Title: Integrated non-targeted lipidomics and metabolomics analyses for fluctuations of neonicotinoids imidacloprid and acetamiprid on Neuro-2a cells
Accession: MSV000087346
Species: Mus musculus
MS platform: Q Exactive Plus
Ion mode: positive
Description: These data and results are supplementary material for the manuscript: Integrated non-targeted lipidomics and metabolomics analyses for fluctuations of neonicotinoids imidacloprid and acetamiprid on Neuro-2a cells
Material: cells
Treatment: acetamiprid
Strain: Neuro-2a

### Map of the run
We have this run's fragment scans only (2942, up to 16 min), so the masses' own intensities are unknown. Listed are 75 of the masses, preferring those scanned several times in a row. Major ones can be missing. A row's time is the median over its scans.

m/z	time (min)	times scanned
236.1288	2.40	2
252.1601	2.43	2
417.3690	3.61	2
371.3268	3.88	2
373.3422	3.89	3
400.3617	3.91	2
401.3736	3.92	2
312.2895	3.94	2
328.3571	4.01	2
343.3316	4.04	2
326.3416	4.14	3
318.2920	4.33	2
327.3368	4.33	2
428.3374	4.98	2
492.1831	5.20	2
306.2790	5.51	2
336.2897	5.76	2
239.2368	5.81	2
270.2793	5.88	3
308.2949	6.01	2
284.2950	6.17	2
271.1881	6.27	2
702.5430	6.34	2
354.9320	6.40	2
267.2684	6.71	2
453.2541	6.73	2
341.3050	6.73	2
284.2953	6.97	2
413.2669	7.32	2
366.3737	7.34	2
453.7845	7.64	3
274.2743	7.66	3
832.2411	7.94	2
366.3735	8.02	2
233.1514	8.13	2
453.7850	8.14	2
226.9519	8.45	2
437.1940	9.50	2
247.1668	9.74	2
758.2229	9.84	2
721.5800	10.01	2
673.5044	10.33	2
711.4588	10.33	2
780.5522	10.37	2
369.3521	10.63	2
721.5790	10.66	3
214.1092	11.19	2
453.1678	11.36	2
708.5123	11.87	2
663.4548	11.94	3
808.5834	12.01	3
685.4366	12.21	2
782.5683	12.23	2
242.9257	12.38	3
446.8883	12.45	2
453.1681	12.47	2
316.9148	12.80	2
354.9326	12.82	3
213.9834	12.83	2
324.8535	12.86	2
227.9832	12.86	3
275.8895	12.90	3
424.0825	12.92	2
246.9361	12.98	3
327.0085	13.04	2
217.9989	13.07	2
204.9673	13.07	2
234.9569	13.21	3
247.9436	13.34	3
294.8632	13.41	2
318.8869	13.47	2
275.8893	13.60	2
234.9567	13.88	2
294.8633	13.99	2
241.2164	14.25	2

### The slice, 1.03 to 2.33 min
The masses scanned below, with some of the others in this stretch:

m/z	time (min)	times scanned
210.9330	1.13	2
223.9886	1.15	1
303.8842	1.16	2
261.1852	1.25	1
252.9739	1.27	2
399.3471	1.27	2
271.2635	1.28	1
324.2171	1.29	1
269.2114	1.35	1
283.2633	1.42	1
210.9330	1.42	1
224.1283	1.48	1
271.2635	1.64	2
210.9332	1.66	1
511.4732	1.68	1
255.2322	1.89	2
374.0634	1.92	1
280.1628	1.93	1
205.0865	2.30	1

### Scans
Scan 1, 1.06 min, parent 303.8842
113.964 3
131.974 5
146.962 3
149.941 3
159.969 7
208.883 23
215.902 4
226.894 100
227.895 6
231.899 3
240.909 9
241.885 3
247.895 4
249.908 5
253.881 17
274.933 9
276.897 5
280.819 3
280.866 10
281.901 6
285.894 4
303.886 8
Likely inorganic or metal-containing ion.

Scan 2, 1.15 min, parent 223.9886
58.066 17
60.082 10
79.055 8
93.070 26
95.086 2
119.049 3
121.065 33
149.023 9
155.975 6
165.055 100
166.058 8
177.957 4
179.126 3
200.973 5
No formula scored well. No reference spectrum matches.

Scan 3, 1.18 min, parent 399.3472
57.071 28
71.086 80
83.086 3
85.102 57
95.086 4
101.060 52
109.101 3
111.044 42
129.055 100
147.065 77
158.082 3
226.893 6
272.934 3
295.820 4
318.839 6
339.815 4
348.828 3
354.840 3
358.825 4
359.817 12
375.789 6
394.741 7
C24H47O4+; most likely C24H46O4 as [M+H]+. No structure assigned. Likely class: Fatty Acyls.
Chance of each structure for C24H46O4 [M+H]+: bis(7-methyloctyl) hexanedioate, CC(C)CCCCCCOC(=O)CCCCC(=O)OCCCCCCC(C)C: 16%; dinonyl hexanedioate, CCCCCCCCCOC(=O)CCCCC(=O)OCCCCCCCCC: 3%; something else: 81%
Assigned peaks: m/z 57.071 C4H9+; m/z 71.086 C5H11+; m/z 85.102 C6H13+; m/z 101.060 C5H9O2+; m/z 111.044 C6H7O2+; m/z 129.055 C6H9O3+; m/z 147.065 C6H11O4+

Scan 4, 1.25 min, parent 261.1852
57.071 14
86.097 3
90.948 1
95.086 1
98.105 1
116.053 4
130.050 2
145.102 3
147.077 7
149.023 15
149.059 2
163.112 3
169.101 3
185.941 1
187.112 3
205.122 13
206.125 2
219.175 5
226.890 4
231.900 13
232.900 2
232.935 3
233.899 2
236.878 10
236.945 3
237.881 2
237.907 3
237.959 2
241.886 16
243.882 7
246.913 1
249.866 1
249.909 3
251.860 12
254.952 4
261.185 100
Precursor loses C2H2O to 219.175, C4H8 to 205.122. By mass alone: 145.102 C11H13+, 95.086 C7H11+, 86.097 C5H12N+, 57.071 C4H9+. No formula scored well. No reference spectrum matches.

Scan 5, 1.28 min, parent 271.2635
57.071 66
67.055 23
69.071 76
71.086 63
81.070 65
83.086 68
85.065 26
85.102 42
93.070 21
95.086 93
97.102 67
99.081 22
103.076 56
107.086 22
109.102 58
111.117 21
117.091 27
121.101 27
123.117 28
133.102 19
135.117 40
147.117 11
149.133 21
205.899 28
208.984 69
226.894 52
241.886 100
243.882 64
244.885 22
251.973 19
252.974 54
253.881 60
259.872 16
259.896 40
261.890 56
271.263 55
C17H35O2+; most likely C17H34O2 as [M+H]+. No structure assigned. Likely class: Fatty Acyls.
Assigned peaks: m/z 57.071 C4H9+; m/z 67.055 C5H7+; m/z 69.071 C5H9+; m/z 71.086 C5H11+; m/z 81.070 C6H9+; m/z 83.086 C6H11+; m/z 85.065 C5H9O+; m/z 85.102 C6H13+; m/z 93.070 C7H9+; m/z 95.086 C7H11+; m/z 97.102 C7H13+; m/z 99.081 C6H11O+; m/z 103.076 C5H11O2+; m/z 107.086 C8H11+; m/z 109.102 C8H13+; m/z 111.117 C8H15+; m/z 117.091 C6H13O2+; m/z 121.101 C9H13+; m/z 123.117 C9H15+; m/z 135.117 C10H15+; m/z 149.133 C11H17+; m/z 271.263 precursor

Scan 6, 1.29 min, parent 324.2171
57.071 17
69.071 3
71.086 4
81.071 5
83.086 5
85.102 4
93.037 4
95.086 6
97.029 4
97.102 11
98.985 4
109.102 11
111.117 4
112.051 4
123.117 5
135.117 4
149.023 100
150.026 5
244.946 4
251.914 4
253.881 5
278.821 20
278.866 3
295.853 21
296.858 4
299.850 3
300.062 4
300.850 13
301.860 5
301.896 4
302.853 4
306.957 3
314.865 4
C18H30NO4+; most likely C18H26O4 as [M+NH4]+. No structure assigned.
Chance of each structure for C18H26O4 [M+NH4]+: Decyl hydrogen phthalate, CCCCCCCCCCOC(=O)c1ccccc1C(=O)O: 6%; Dipentyl phthalate, CCCCCOC(=O)c1ccccc1C(=O)OCCCCC: 5%; Monoisodecyl phthalate, CC(C)CCCCCCCOC(=O)c1ccccc1C(=O)O: 3%; something else: 86%
Assigned peaks: m/z 57.071 C4H9+; m/z 81.071 C6H9+; m/z 83.086 C6H11+; m/z 95.086 C7H11+; m/z 97.102 C7H13+; m/z 109.102 C8H13+; m/z 123.117 C9H15+; m/z 135.117 C10H15+; m/z 149.023 C8H5O3+

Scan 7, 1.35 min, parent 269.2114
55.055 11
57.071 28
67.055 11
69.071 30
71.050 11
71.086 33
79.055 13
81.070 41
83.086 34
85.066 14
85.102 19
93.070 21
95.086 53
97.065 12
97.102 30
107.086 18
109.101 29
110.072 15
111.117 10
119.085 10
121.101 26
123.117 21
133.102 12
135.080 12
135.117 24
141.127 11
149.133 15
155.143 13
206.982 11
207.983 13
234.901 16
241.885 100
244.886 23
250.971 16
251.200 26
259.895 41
Composition C16H29O3+; not identified further.
Assigned peaks: m/z 55.055 C4H7+; m/z 57.071 C4H9+; m/z 67.055 C5H7+; m/z 69.071 C5H9+; m/z 71.050 C4H7O+; m/z 71.086 C5H11+; m/z 79.055 C6H7+; m/z 81.070 C6H9+; m/z 83.086 C6H11+; m/z 85.066 C5H9O+; m/z 85.102 C6H13+; m/z 93.070 C7H9+; m/z 95.086 C7H11+; m/z 97.065 C6H9O+; m/z 97.102 C7H13+; m/z 107.086 C8H11+; m/z 109.101 C8H13+; m/z 111.117 C8H15+; m/z 119.085 C9H11+; m/z 121.101 C9H13+; m/z 123.117 C9H15+; m/z 133.102 C10H13+; m/z 135.080 C9H11O+; m/z 135.117 C10H15+; m/z 141.127 C9H17O+; m/z 149.133 C11H17+; m/z 155.143 C10H19O+

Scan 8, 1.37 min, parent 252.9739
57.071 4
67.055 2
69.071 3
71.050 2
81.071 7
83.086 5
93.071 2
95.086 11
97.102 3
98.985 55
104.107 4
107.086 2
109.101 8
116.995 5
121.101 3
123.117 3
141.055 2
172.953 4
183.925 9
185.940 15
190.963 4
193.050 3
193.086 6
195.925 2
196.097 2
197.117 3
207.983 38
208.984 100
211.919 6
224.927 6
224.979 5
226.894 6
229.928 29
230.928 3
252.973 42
Likely inorganic or metal-containing ion.

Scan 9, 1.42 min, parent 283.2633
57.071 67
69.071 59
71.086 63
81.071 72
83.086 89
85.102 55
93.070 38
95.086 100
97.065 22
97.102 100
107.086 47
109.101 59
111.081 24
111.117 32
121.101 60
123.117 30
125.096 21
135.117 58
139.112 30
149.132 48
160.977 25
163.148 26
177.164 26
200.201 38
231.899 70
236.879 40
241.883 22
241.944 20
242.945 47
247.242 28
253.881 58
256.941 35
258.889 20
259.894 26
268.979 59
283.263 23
Composition C18H35O2+; not identified further.
Assigned peaks: m/z 57.071 C4H9+; m/z 69.071 C5H9+; m/z 71.086 C5H11+; m/z 81.071 C6H9+; m/z 83.086 C6H11+; m/z 85.102 C6H13+; m/z 93.070 C7H9+; m/z 95.086 C7H11+; m/z 97.065 C6H9O+; m/z 97.102 C7H13+; m/z 107.086 C8H11+; m/z 109.101 C8H13+; m/z 111.081 C7H11O+; m/z 111.117 C8H15+; m/z 121.101 C9H13+; m/z 123.117 C9H15+; m/z 125.096 C8H13O+; m/z 135.117 C10H15+; m/z 139.112 C9H15O+; m/z 149.132 C11H17+; m/z 247.242 C18H31+ (loss of 2 H2O); m/z 283.263 precursor

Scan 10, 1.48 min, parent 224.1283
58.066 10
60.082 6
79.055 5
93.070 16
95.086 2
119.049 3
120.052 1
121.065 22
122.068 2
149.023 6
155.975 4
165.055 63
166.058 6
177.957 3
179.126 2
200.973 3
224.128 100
Composition C12H18NO3+; not identified further.
Assigned peaks: m/z 58.066 C3H8N+; m/z 60.082 C3H10N+; m/z 79.055 C6H7+; m/z 93.070 C7H9+; m/z 119.049 C8H7O+; m/z 121.065 C8H9O+; m/z 165.055 C9H9O3+ (loss of C3H9N); m/z 224.128 precursor

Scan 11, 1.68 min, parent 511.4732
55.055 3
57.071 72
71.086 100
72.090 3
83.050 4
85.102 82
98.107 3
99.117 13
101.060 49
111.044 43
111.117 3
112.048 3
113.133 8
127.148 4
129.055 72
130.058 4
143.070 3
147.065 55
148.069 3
Composition C32H63O4+; not identified further. Likely class: Fatty Acyls.
Assigned peaks: m/z 57.071 C4H9+; m/z 71.086 C5H11+; m/z 83.050 C5H7O+; m/z 85.102 C6H13+; m/z 99.117 C7H15+; m/z 101.060 C5H9O2+; m/z 111.044 C6H7O2+; m/z 113.133 C8H17+; m/z 127.148 C9H19+; m/z 129.055 C6H9O3+; m/z 147.065 C6H11O4+

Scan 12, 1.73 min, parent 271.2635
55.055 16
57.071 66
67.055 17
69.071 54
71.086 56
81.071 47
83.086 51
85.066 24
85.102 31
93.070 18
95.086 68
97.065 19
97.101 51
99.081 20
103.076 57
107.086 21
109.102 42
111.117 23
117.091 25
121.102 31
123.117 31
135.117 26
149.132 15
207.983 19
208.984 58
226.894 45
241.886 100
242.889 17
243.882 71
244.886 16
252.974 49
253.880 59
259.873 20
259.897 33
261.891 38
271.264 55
C17H35O2+; most likely C17H34O2 as [M+H]+. No structure assigned.
Assigned peaks: m/z 55.055 C4H7+; m/z 57.071 C4H9+; m/z 67.055 C5H7+; m/z 69.071 C5H9+; m/z 71.086 C5H11+; m/z 81.071 C6H9+; m/z 83.086 C6H11+; m/z 85.066 C5H9O+; m/z 85.102 C6H13+; m/z 93.070 C7H9+; m/z 95.086 C7H11+; m/z 97.065 C6H9O+; m/z 97.101 C7H13+; m/z 99.081 C6H11O+; m/z 103.076 C5H11O2+; m/z 107.086 C8H11+; m/z 109.102 C8H13+; m/z 111.117 C8H15+; m/z 117.091 C6H13O2+; m/z 121.102 C9H13+; m/z 123.117 C9H15+; m/z 135.117 C10H15+; m/z 149.132 C11H17+; m/z 271.264 precursor

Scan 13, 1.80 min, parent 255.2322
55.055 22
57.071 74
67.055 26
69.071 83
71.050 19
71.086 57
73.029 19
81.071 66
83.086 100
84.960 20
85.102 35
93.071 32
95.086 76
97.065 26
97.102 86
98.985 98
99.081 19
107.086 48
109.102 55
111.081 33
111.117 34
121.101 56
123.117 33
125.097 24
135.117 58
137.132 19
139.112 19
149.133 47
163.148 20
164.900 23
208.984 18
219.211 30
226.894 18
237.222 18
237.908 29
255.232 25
Composition C16H31O2+; not identified further.
Assigned peaks: m/z 55.055 C4H7+; m/z 57.071 C4H9+; m/z 67.055 C5H7+; m/z 69.071 C5H9+; m/z 71.050 C4H7O+; m/z 71.086 C5H11+; m/z 73.029 C3H5O2+; m/z 81.071 C6H9+; m/z 83.086 C6H11+; m/z 85.102 C6H13+; m/z 93.071 C7H9+; m/z 95.086 C7H11+; m/z 97.065 C6H9O+; m/z 97.102 C7H13+; m/z 99.081 C6H11O+; m/z 107.086 C8H11+; m/z 109.102 C8H13+; m/z 111.081 C7H11O+; m/z 111.117 C8H15+; m/z 121.101 C9H13+; m/z 123.117 C9H15+; m/z 125.097 C8H13O+; m/z 135.117 C10H15+; m/z 137.132 C10H17+; m/z 139.112 C9H15O+; m/z 219.211 C16H27+ (loss of 2 H2O); m/z 237.222 C16H29O+ (loss of H2O); m/z 255.232 precursor

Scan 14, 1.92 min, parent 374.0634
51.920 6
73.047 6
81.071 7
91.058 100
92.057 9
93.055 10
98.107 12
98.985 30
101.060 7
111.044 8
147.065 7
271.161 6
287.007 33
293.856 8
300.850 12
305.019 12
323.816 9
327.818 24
By mass alone: 101.060 C5H9O2+, 93.055 C3H9O3+, 81.071 C6H9+. No formula scored well. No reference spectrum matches.

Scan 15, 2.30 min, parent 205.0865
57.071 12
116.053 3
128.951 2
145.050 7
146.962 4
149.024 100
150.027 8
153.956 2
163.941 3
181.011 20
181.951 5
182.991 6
Composition C12H13O3+; not identified further.
Chance of each structure for C12H14O4 [M+H-H2O]+: Diethyl phthalate, CCOC(=O)c1ccccc1C(=O)OCC: 13%; Monobutyl phthalate, CCCCOC(=O)c1ccccc1C(=O)O: 5%; something else: 82%
Assigned peaks: m/z 57.071 C4H9+; m/z 149.024 C8H5O3+ (loss of C4H8)

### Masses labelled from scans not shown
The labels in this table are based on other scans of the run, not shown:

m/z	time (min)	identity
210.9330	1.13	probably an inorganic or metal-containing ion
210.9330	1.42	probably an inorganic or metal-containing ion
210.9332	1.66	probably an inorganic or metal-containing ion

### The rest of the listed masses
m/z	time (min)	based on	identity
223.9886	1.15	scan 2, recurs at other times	not assigned (perhaps background, or a peak's tail)
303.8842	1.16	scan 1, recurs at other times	probably an inorganic or metal-containing ion (perhaps background, or a peak's tail)
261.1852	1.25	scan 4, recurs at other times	not assigned (perhaps background, or a peak's tail)
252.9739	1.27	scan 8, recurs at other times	probably an inorganic or metal-containing ion (perhaps background, or a peak's tail)
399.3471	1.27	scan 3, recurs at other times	probably C24H46O4 [M+H]+ (perhaps background, or a peak's tail)
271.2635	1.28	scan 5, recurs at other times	probably C17H34O2 [M+H]+ (perhaps background, or a peak's tail)
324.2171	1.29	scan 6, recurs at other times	probably C18H26O4 [M+NH4]+ (perhaps background, or a peak's tail)
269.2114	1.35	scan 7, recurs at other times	C16H29O3+ (perhaps background, or a peak's tail)
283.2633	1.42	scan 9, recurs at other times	C18H35O2+ (perhaps background, or a peak's tail)
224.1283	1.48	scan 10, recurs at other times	C12H18NO3+ (perhaps background, or a peak's tail)
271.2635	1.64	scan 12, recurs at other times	probably C17H34O2 [M+H]+ (perhaps background, or a peak's tail)
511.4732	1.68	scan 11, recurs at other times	C32H63O4+ (perhaps background, or a peak's tail)
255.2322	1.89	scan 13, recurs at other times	C16H31O2+ (perhaps background, or a peak's tail)
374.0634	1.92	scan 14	not assigned
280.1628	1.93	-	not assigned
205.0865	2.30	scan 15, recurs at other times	C12H13O3+ (perhaps background, or a peak's tail)